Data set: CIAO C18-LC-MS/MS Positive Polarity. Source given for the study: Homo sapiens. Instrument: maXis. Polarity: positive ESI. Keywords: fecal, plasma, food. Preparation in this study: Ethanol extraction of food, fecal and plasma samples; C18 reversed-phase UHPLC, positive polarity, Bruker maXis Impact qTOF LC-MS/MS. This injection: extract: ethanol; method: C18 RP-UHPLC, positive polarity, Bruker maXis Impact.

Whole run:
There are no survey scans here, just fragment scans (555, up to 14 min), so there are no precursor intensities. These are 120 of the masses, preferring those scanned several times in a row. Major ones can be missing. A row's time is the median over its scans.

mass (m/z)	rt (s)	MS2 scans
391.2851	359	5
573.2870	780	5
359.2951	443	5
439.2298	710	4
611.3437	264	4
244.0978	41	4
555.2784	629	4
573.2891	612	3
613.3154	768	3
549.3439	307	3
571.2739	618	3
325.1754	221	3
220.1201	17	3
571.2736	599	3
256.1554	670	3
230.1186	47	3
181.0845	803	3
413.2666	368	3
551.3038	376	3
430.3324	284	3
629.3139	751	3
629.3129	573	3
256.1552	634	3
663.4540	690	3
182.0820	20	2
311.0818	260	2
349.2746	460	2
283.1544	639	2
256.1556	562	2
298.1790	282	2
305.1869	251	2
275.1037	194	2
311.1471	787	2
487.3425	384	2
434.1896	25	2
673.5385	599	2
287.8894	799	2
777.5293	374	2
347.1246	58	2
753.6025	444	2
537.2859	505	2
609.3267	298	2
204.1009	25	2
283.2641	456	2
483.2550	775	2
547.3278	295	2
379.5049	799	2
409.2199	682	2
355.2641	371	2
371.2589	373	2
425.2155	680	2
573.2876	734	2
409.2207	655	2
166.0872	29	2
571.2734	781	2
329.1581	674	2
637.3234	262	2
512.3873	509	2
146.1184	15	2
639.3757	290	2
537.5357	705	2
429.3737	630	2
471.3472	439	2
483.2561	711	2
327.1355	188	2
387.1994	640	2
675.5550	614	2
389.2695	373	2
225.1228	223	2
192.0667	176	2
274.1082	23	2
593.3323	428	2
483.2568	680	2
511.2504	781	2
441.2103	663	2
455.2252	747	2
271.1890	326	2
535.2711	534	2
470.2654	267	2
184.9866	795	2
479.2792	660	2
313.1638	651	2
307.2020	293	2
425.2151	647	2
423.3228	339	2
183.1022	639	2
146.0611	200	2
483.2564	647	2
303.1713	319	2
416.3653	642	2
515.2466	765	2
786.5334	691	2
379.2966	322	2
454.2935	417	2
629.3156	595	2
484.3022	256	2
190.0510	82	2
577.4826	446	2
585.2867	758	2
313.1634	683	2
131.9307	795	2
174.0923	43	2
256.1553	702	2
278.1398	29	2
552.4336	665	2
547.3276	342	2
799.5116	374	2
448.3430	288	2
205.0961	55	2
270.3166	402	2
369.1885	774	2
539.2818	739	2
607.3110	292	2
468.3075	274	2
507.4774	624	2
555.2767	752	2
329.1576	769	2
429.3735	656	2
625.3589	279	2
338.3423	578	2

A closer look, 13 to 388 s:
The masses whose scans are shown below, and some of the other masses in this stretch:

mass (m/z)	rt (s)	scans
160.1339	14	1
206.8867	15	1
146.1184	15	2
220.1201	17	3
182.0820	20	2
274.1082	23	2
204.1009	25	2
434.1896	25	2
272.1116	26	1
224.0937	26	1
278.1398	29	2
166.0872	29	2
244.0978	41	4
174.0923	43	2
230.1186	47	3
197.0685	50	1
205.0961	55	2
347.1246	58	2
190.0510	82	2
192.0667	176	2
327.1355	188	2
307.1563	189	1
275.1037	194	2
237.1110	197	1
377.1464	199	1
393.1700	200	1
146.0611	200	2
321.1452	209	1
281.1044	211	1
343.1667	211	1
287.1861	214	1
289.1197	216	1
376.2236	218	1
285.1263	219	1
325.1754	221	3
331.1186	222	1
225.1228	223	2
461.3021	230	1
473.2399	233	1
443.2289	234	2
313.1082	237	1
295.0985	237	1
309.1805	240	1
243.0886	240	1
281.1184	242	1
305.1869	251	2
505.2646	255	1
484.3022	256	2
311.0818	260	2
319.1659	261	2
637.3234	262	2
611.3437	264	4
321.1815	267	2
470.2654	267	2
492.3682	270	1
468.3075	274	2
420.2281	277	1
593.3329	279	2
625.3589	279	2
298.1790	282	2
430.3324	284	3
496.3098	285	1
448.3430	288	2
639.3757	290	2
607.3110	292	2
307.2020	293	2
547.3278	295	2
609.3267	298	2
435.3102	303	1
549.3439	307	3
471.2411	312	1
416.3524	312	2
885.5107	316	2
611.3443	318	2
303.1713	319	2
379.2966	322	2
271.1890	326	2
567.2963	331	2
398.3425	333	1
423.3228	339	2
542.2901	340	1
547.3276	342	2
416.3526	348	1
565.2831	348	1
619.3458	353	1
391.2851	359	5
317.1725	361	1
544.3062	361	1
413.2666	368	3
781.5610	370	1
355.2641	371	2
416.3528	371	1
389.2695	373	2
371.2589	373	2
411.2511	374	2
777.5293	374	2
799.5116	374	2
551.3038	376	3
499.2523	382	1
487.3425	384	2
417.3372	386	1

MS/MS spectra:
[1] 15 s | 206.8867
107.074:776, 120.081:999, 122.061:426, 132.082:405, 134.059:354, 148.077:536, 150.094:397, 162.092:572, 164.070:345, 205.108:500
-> Unassigned.

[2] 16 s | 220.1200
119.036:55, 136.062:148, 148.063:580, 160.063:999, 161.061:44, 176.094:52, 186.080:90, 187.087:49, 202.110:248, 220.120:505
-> [M+H]+ of C10H13N5O; best candidate, uncertain: Zeatin, CC(=CCNc1nc[nH]c2ncnc1-2)CO.
Peak formulas, by exact mass: m/z 202.110 C10H12N5+ loss of H2O | m/z 186.080 C9H8N5+ | m/z 176.094 C8H10N5+ loss of C2H4O | m/z 160.063 C7H6N5+ loss of C3H8O | m/z 148.063 C6H6N5+ loss of C4H8O | m/z 136.062 C5H6N5+ loss of C5H8O | m/z 119.036 C5H3N4+
Candidates for C10H13N5O [M+H]+, with the chance of each: Zeatin, CC(=CCNc1nc[nH]c2ncnc1-2)CO: 50% | CC1(C)OC1CNc1ncnc2nc[nH]c12 (in silico): 7% | 3-ethyl-1-(7H-purin-6-yl)azetidin-3-ol, CCC1(O)CN(c2ncnc3nc[nH]c23)C1: 4% | not listed: 39%

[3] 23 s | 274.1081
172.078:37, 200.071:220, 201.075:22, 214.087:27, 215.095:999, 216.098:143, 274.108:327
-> Tentative composition C15H16NO4+.
Peak formulas, by exact mass: m/z 274.108 C15H16NO4+ (precursor) | m/z 215.095 C13H13NO2+• | m/z 200.071 C12H10NO2+ loss of C3H6O2

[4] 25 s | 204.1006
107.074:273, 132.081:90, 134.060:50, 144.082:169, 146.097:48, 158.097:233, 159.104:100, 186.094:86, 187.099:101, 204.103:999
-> Composition C12H14NO2+; not identified further.
Peak formulas, by exact mass: m/z 204.103 C12H14NO2+ (precursor) | m/z 187.099 C12H13NO+• | m/z 186.094 C12H12NO+ loss of H2O | m/z 158.097 C11H12N+ loss of CH2O2 | m/z 146.097 C10H12N+ loss of C2H2O2 | m/z 144.082 C10H10N+ loss of C2H4O2 | m/z 134.060 C8H8NO+ loss of C4H6O | m/z 132.081 C9H10N+ loss of C3H4O2 | m/z 107.074 C7H9N+•
Candidates for C12H13NO2 [M+H]+, with the chance of each: Cc1ccc(Cc2ccc(CO)o2)cn1 (in silico): 11% | not listed: 89%

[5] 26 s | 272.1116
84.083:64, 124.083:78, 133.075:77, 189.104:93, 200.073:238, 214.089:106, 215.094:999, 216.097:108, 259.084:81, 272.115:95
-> Tentative composition C10H19NNaO6+. This ion alone may not settle the call. Some main peaks are unassigned, so the spectrum may be mixed.

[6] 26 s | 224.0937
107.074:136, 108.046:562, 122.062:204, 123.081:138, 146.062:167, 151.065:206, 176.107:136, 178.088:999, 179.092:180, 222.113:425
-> Tentative composition C11H14NO4+.
Peak formulas, by exact mass: m/z 178.088 C10H12NO2+ loss of CH2O2 | m/z 151.065 C8H9NO2+• | m/z 122.062 C7H8NO+ | m/z 108.046 C6H6NO+ | m/z 107.074 C7H9N+•

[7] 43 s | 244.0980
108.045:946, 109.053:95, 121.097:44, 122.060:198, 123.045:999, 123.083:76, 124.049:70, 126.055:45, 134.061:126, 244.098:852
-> Likely formula C14H13NO3 ([M+H]+, ion C14H14NO3+).
Peak formulas, by exact mass: m/z 244.098 C14H14NO3+ (precursor) | m/z 134.061 C8H8NO+ | m/z 126.055 C6H8NO2+ | m/z 122.060 C7H8NO+ | m/z 108.045 C6H6NO+

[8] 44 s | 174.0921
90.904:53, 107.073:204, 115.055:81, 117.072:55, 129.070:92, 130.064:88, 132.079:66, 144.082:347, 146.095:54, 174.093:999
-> Composition C11H12NO+; not identified further.
Peak formulas, by exact mass: m/z 174.093 C11H12NO+ (precursor) | m/z 144.082 C10H10N+ loss of CH2O | m/z 129.070 C10H9+ loss of CH3NO | m/z 115.055 C9H7+ loss of C2H5NO | m/z 107.073 C7H9N+•
Candidates, with the chance of each: C[n+]1cccc(Cc2ccco2)c1 as [M]+ (in silico): 6% | 5-(furan-2-ylmethyl)-2-methylpyridine, Cc1ccc(Cc2ccco2)cn1 as [M+H]+: 4% | not listed: 90%

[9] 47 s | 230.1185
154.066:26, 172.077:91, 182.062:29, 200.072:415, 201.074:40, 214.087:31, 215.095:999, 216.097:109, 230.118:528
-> Likely formula C14H15NO2 ([M+H]+, ion C14H16NO2+).
Peak formulas, by exact mass: m/z 230.118 C14H16NO2+ (precursor) | m/z 215.095 C13H13NO2+• | m/z 200.072 C12H10NO2+ loss of C2H6 | m/z 172.077 C11H10NO+ loss of C3H6O

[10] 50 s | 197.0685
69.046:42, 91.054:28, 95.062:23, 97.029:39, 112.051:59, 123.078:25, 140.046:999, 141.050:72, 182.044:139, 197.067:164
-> Neutral formula C7H8N4O3 ([M+H]+); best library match 1,7-dimethyluric acid, SMILES Cn1c(=O)[nH]c2[nH]c(=O)n(C)c2c1=O. Isomers are not excluded.
Peak formulas, by exact mass: m/z 197.067 C7H9N4O3+ (precursor) | m/z 182.044 C6H6N4O3+• | m/z 140.046 C5H6N3O2+ loss of C2H3NO | m/z 112.051 C4H6N3O+ loss of C3H3NO2 | m/z 97.029 C5H5O2+ | m/z 69.046 C3H5N2+

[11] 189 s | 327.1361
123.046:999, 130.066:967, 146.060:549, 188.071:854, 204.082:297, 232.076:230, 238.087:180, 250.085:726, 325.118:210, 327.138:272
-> Composition C18H19N2O4+; not identified further.
Peak formulas, by exact mass: m/z 327.138 C18H19N2O4+ (precursor) | m/z 238.087 C15H12NO2+ loss of C3H7NO2 | m/z 232.076 C16H10NO+ | m/z 204.082 C15H10N+ | m/z 188.071 C11H10NO2+ | m/z 146.060 C9H8NO+ | m/z 130.066 C9H8N+

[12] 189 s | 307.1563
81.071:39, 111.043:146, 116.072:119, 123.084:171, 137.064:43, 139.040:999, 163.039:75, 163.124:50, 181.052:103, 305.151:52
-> Tentative composition C17H23O5+. This scan alone may not settle the call.
Peak formulas, by exact mass: m/z 181.052 C9H9O4+ | m/z 163.039 C9H7O3+ | m/z 139.040 C7H7O3+

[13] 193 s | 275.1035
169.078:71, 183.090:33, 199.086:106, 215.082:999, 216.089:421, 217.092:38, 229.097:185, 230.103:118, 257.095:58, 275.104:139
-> Likely formula C14H14N2O4 ([M+H]+, ion C14H15N2O4+).
Peak formulas, by exact mass: m/z 275.104 C14H15N2O4+ (precursor) | m/z 257.095 C14H13N2O3+ loss of H2O | m/z 216.089 C12H12N2O2+• | m/z 215.082 C12H11N2O2+ loss of C2H4O2 | m/z 169.078 C11H9N2+

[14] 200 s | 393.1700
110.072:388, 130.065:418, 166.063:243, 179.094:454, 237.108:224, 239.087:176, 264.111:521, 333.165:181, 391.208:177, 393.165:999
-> Fragments with one fitting formula: 130.065 C9H8N+. Possible markers: 130.065 (indole methylene).

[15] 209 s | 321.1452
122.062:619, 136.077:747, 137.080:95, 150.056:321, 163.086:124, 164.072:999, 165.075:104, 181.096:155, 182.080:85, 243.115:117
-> Tentative composition C16H21N2O5+. The call may need more than this one scan.
Peak formulas, by exact mass: m/z 243.115 C14H15N2O2+ loss of C2H6O3 | m/z 164.072 C9H10NO2+ | m/z 163.086 C9H11N2O+ | m/z 150.056 C8H8NO2+ | m/z 136.077 C8H10NO+ | m/z 122.062 C7H8NO+

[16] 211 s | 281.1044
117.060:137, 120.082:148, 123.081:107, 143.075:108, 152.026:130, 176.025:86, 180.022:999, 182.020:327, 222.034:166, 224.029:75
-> Composition C14H18ClN2O2+; not identified further.
Peak formulas, by exact mass: m/z 222.034 C11H9ClNO2+ loss of C3H9N | m/z 180.022 C9H7ClNO+ | m/z 152.026 C8H7ClN+ | m/z 143.075 C10H9N+• | m/z 120.082 C8H10N+

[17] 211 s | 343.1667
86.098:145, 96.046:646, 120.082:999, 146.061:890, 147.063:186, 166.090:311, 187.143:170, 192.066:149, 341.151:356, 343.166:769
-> Likely formula C19H22N2O4 ([M+H]+, ion C19H23N2O4+).
Peak formulas, by exact mass: m/z 343.166 C19H23N2O4+ (precursor) | m/z 192.066 C10H10NO3+ | m/z 146.061 C9H8NO+ | m/z 120.082 C8H10N+ | m/z 96.046 C5H6NO+

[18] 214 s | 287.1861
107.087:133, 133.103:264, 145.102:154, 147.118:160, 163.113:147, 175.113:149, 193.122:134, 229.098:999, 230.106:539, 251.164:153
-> Likely formula C15H26O5 ([M+H]+, ion C15H27O5+).
Peak formulas, by exact mass: m/z 251.164 C15H23O3+ loss of 2 H2O | m/z 193.122 C12H17O2+ | m/z 175.113 C12H15O+ | m/z 147.118 C11H15+ | m/z 145.102 C11H13+ | m/z 133.103 C10H13+ | m/z 107.087 C8H11+

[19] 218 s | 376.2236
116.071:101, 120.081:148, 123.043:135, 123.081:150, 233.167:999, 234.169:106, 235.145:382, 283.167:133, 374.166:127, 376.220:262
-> Tentative composition C20H30N3O4+.
Peak formulas, by exact mass: m/z 283.167 C14H23N2O4+ loss of C6H7N | m/z 235.145 C13H19N2O2+ | m/z 233.167 C14H21N2O+ | m/z 120.081 C8H10N+ | m/z 116.071 C5H10NO2+
Candidates for C20H29N3O4 [M+H]+, with the chance of each: Ile-Phe-Pro, CCC(C)C(N)C(=O)NC(Cc1ccccc1)C(=O)N1CCCC1C(=O)O: 10% | Leu-Phe-Pro, CC(C)CC(N)C(=O)NC(Cc1ccccc1)C(=O)N1CCCC1C(=O)O: 7% | Phe-Leu-Pro, CC(C)CC(NC(=O)C(N)Cc1ccccc1)C(=O)N1CCCC1C(=O)O: 6% | not listed: 77%

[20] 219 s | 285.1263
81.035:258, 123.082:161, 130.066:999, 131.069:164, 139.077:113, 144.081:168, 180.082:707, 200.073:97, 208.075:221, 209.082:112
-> Fragments with one fitting formula: 130.066 C9H8N+. Possible markers: 130.066 (indole methylene). Ranked ion formulas (unconfirmed): C13H21N2O3S+, score 0.40.

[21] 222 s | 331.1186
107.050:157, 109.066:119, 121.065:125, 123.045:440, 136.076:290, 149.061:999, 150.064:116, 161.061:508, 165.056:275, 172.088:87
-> Likely formula C18H18O6 ([M+H]+, ion C18H19O6+).
Peak formulas, by exact mass: m/z 165.056 C9H9O3+ | m/z 161.061 C10H9O2+ | m/z 149.061 C9H9O2+ | m/z 121.065 C8H9O+ | m/z 109.066 C7H9O+ | m/z 107.050 C7H7O+

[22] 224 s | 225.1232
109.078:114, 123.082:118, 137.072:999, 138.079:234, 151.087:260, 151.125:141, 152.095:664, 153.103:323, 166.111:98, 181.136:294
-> Tentative composition C11H17N2O3+. The call may need more than this one scan.
Peak formulas, by exact mass: m/z 181.136 C10H17N2O+ loss of CO2 | m/z 153.103 C8H13N2O+ loss of C3H4O2 | m/z 152.095 C8H12N2O+• | m/z 151.125 C9H15N2+ loss of C2H2O3 | m/z 151.087 C8H11N2O+ loss of C3H6O2 | m/z 138.079 C7H10N2O+• | m/z 109.078 C6H9N2+

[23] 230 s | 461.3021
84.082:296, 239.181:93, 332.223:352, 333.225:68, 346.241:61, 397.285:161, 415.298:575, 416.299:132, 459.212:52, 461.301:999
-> Tentative composition C26H41N2O5+.
Peak formulas, by exact mass: m/z 461.301 C26H41N2O5+ (precursor) | m/z 415.298 C25H39N2O3+ loss of CH2O2 | m/z 346.241 C21H32NO3+ | m/z 332.223 C20H30NO3+ | m/z 239.181 C18H23+ | m/z 84.082 C5H10N+

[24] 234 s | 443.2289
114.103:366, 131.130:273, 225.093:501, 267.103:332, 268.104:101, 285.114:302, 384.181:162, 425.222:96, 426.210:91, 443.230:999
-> Likely formula C23H30N4O5 ([M+H]+, ion C23H31N4O5+).
Peak formulas, by exact mass: m/z 443.230 C23H31N4O5+ (precursor) | m/z 425.222 C23H29N4O4+ loss of H2O | m/z 384.181 C22H26NO5+ loss of CH5N3 | m/z 285.114 C17H17O4+ | m/z 267.103 C17H15O3+ | m/z 225.093 C15H13O2+ | m/z 131.130 C5H15N4+ | m/z 114.103 C5H12N3+

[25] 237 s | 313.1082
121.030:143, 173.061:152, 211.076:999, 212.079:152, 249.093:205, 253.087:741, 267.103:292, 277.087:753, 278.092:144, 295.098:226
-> Likely formula C18H16O5 ([M+H]+, ion C18H17O5+).
Peak formulas, by exact mass: m/z 295.098 C18H15O4+ loss of H2O | m/z 277.087 C18H13O3+ loss of 2 H2O | m/z 267.103 C17H15O3+ loss of CH2O2 | m/z 253.087 C16H13O3+ loss of C2H4O2 | m/z 249.093 C17H13O2+ loss of CH2O2 + H2O | m/z 211.076 C14H11O2+ | m/z 173.061 C11H9O2+ | m/z 121.030 C7H5O2+
Candidates for C18H16O5 [M+H]+, with the chance of each: O=C1CCc2ccc(O)c(c2)Oc2cccc(c2)C2OC2CO1: 7% | Combretastatin D-1, O=C1CCc2ccc(O)c(c2)Oc2ccc(cc2)C2OC2CO1: 3% | not listed: 90%

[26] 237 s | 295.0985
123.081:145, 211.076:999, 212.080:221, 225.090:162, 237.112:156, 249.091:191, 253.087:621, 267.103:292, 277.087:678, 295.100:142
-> Appears at about the same time as scan 25, and the two masses fit one molecule, C18H16O5, as [M+H]+ there and [M+H-H2O]+ here. The ion is then C18H15O4+.
Peak formulas, by exact mass: m/z 295.100 C18H15O4+ (precursor) | m/z 277.087 C18H13O3+ loss of H2O | m/z 267.103 C17H15O3+ loss of CO | m/z 253.087 C16H13O3+ loss of C2H2O | m/z 249.091 C17H13O2+ loss of CH2O2 | m/z 211.076 C14H11O2+ loss of C4H4O2

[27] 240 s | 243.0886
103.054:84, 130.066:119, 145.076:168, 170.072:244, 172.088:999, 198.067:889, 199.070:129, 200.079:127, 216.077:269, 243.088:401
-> Putatively lumichrome (C12H10N4O2, [M+H]+): Cc1cc2nc3[nH]c(=O)[nH]c(=O)c3nc2cc1C.
Peak formulas, by exact mass: m/z 243.088 C12H11N4O2+ (precursor) | m/z 216.077 C11H10N3O2+ loss of HCN | m/z 198.067 C11H8N3O+ loss of CH3NO | m/z 172.088 C10H10N3+ loss of C2HNO2 | m/z 170.072 C10H8N3+ loss of C2H3NO2 | m/z 130.066 C9H8N+ | m/z 103.054 C8H7+

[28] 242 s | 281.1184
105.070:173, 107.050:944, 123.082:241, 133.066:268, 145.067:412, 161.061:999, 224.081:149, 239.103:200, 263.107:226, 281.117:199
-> Composition C18H17O3+; not identified further.
Peak formulas, by exact mass: m/z 281.117 C18H17O3+ (precursor) | m/z 263.107 C18H15O2+ loss of H2O | m/z 161.061 C10H9O2+ | m/z 145.067 C10H9O+ | m/z 133.066 C9H9O+ | m/z 107.050 C7H7O+ | m/z 105.070 C8H9+

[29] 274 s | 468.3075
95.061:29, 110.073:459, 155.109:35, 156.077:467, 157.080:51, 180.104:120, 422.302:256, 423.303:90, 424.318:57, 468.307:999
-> Likely formula C24H41N3O6 ([M+H]+, ion C24H42N3O6+).
Peak formulas, by exact mass: m/z 468.307 C24H42N3O6+ (precursor) | m/z 424.318 C23H42N3O4+ loss of CO2 | m/z 422.302 C23H40N3O4+ loss of CH2O2 | m/z 180.104 C10H14NO2+ | m/z 156.077 C6H10N3O2+ | m/z 110.073 C5H8N3+ | m/z 95.061 C5H7N2+

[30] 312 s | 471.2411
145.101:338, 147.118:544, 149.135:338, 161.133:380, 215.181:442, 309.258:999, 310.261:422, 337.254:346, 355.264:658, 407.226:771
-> Composition C24H39O7S+; not identified further. Class: Steroids and steroid derivatives.
Peak formulas, by exact mass: m/z 407.226 C23H35O4S+ loss of CH2O2 + H2O | m/z 309.258 C23H33+ | m/z 215.181 C16H23+ | m/z 161.133 C12H17+ | m/z 147.118 C11H15+ | m/z 145.101 C11H13+
Candidates for C24H38O7S [M+H]+, with the chance of each: CC(CCC(=O)O)C1CCC2C3CCC4CC(OS(=O)(=O)O)CCC4(C)C3CC(=O)C12C (in silico): 13% | not listed: 87%

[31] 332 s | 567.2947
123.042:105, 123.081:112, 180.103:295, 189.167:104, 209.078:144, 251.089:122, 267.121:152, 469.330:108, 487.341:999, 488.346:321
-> Neutral losses: SO3 to 487.341.

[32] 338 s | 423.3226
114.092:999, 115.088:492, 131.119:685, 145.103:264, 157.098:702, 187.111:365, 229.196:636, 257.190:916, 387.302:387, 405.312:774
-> Likely formula C24H42N2O4 ([M+H]+, ion C24H43N2O4+).
Peak formulas, by exact mass: m/z 405.312 C24H41N2O3+ loss of H2O | m/z 387.302 C24H39N2O2+ loss of 2 H2O | m/z 229.196 C17H25+ | m/z 157.098 C7H13N2O2+ | m/z 145.103 C11H13+ | m/z 131.119 C6H15N2O+ | m/z 115.088 C5H11N2O+ | m/z 114.092 C6H12NO+

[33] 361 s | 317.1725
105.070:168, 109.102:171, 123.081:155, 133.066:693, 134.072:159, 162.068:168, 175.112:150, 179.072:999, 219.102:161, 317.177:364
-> Fragments with one fitting formula: 109.102 C8H13+. Ranked ion formulas (unconfirmed): C17H26NaO4+, score 0.09.

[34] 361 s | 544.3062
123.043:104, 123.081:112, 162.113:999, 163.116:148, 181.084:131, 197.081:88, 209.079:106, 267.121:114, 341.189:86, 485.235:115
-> Neutral losses: C3H9N to 485.235.

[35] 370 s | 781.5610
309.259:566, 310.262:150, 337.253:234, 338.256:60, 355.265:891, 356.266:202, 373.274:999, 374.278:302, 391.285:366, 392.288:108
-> Composition C48H77O8+; not identified further. Class: Steroids and steroid derivatives.
Peak formulas, by exact mass: m/z 391.285 C24H39O4+ | m/z 373.274 C24H37O3+ | m/z 355.265 C24H35O2+ | m/z 337.253 C24H33O+ | m/z 309.259 C23H33+

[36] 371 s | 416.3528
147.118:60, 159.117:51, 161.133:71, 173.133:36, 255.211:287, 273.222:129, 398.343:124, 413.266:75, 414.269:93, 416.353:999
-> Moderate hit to Tomatidine, C1CC2CC(O)CCC2(C)C2CCC3(C)C(CC4OC5(CCC(C)CN5)C(C)C43)C12; C27H45NO2 as [M+H]+. The formula is firmer than the structure.
Peak formulas, by exact mass: m/z 416.353 C27H46NO2+ (precursor) | m/z 398.343 C27H44NO+ loss of H2O | m/z 273.222 C19H29O+ | m/z 255.211 C19H27+ | m/z 173.133 C13H17+ | m/z 161.133 C12H17+ | m/z 159.117 C12H15+ | m/z 147.118 C11H15+

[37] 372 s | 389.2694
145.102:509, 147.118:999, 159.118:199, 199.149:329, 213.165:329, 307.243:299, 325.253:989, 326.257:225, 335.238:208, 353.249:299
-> Composition C24H37O4+; not identified further.
Peak formulas, by exact mass: m/z 353.249 C24H33O2+ loss of 2 H2O | m/z 335.238 C24H31O+ loss of 3 H2O | m/z 325.253 C23H33O+ loss of CH2O2 + H2O | m/z 307.243 C23H31+ | m/z 213.165 C16H21+ | m/z 199.149 C15H19+ | m/z 159.118 C12H15+ | m/z 147.118 C11H15+ | m/z 145.102 C11H13+

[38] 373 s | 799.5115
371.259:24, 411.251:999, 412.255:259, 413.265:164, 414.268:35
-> Composition C48H72NaO8+; not identified further.
Peak formulas, by exact mass: m/z 411.251 C24H36NaO4+

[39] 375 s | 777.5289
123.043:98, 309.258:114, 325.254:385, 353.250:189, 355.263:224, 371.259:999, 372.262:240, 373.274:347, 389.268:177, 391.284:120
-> Composition C48H73O8+; not identified further. This scan alone may not settle the call.
Peak formulas, by exact mass: m/z 391.284 C24H39O4+ | m/z 373.274 C24H37O3+ | m/z 371.259 C24H35O3+ | m/z 355.263 C24H35O2+ | m/z 353.250 C24H33O2+ | m/z 325.254 C23H33O+ | m/z 309.258 C23H33+

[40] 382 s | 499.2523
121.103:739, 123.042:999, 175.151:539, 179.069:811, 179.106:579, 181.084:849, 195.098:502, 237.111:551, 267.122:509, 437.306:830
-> No annotation.

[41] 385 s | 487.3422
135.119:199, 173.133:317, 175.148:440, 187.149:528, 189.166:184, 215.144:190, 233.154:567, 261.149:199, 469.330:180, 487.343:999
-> Likely formula C30H46O5 ([M+H]+, ion C30H47O5+).
Peak formulas, by exact mass: m/z 487.343 C30H47O5+ (precursor) | m/z 261.149 C16H21O3+ | m/z 233.154 C15H21O2+ | m/z 215.144 C15H19O+ | m/z 189.166 C14H21+ | m/z 187.149 C14H19+ | m/z 175.148 C13H19+ | m/z 173.133 C13H17+

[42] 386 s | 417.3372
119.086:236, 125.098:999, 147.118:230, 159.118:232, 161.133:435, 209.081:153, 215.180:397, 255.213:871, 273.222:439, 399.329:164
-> Composition C27H45O3+; not identified further.
Peak formulas, by exact mass: m/z 399.329 C27H43O2+ loss of H2O | m/z 273.222 C19H29O+ | m/z 255.213 C19H27+ | m/z 215.180 C16H23+ | m/z 161.133 C12H17+ | m/z 159.118 C12H15+ | m/z 147.118 C11H15+ | m/z 125.098 C8H13O+ | m/z 119.086 C9H11+

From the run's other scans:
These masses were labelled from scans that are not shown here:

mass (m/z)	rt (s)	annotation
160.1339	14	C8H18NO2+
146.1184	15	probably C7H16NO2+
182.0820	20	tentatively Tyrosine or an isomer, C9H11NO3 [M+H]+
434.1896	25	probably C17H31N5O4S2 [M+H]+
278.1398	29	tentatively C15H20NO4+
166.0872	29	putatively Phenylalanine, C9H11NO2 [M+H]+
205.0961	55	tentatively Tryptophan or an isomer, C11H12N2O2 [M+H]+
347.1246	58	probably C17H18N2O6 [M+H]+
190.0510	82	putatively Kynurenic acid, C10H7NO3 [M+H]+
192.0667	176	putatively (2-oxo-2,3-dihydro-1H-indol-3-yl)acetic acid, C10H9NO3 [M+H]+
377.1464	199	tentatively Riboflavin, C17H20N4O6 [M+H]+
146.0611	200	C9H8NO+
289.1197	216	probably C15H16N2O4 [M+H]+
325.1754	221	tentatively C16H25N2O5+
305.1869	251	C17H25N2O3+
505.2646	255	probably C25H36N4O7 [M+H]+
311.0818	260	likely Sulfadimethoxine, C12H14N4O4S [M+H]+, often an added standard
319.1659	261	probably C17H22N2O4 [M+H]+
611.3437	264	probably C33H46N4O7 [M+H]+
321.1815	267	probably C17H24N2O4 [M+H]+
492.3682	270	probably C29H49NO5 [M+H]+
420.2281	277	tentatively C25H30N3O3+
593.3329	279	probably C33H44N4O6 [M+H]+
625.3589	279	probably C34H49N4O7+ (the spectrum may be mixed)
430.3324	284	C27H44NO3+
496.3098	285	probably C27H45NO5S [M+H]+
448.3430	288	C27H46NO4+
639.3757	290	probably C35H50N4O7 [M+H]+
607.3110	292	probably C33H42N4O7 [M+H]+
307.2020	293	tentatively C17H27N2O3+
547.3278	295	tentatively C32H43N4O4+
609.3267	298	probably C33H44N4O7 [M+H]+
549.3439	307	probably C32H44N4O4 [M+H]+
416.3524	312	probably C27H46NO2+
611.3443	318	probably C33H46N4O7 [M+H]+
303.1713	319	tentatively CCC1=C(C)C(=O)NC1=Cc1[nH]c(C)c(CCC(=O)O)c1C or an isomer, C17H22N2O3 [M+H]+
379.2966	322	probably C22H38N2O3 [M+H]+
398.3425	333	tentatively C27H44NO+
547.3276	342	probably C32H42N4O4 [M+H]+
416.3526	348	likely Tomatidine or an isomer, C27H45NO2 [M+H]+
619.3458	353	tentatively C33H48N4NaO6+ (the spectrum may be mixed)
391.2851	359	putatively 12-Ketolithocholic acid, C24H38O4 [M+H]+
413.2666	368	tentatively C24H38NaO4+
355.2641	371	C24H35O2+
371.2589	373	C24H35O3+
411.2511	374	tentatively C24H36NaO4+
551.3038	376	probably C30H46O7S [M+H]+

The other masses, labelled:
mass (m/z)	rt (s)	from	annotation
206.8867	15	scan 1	no label
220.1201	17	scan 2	tentatively Zeatin, C10H13N5O [M+H]+
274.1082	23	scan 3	tentatively C15H16NO4+
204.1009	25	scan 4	C12H14NO2+
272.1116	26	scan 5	tentatively C10H19NNaO6+ (the spectrum may be mixed)
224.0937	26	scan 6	tentatively C11H14NO4+
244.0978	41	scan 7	probably C14H13NO3 [M+H]+
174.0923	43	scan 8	C11H12NO+
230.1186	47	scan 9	probably C14H15NO2 [M+H]+
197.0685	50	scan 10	putatively 1,7-dimethyluric acid, C7H8N4O3 [M+H]+
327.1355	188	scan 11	C18H19N2O4+
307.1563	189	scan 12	tentatively C17H23O5+
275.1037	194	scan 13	probably C14H14N2O4 [M+H]+
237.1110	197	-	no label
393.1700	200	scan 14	no label
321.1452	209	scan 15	tentatively C16H21N2O5+
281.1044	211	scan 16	C14H18ClN2O2+
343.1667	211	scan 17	probably C19H22N2O4 [M+H]+
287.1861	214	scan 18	probably C15H26O5 [M+H]+
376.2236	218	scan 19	tentatively C20H30N3O4+
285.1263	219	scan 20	no label
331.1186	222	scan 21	probably C18H18O6 [M+H]+
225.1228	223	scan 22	tentatively C11H17N2O3+
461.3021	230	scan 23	tentatively C26H41N2O5+
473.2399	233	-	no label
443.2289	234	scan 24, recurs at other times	probably C23H30N4O5 [M+H]+ (perhaps background, or a peak's tail)
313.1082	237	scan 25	probably C18H16O5 [M+H]+
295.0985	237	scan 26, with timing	probably [M+H-H2O]+ of the molecule that gives 313.1082 (C18H16O5)
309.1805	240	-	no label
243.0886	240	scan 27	putatively lumichrome, C12H10N4O2 [M+H]+
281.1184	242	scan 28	C18H17O3+
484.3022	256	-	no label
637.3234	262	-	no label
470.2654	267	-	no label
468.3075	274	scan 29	probably C24H41N3O6 [M+H]+
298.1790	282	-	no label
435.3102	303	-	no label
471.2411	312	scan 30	C24H39O7S+
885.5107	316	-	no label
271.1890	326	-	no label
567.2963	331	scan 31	no label
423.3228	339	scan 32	probably C24H42N2O4 [M+H]+
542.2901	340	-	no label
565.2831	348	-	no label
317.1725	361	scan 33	no label
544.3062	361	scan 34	no label
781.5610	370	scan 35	C48H77O8+
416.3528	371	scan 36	tentatively Tomatidine or an isomer, C27H45NO2 [M+H]+
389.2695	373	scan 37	C24H37O4+
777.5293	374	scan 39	probably C48H73O8+
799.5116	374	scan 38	C48H72NaO8+
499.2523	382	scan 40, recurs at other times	no label (perhaps background, or a peak's tail)
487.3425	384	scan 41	probably C30H46O5 [M+H]+
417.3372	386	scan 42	C27H45O3+

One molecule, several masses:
- At 237 s, 2 masses probably come from one molecule, C18H16O5: 313.1082 [M+H]+ and 295.0985 [M+H-H2O]+.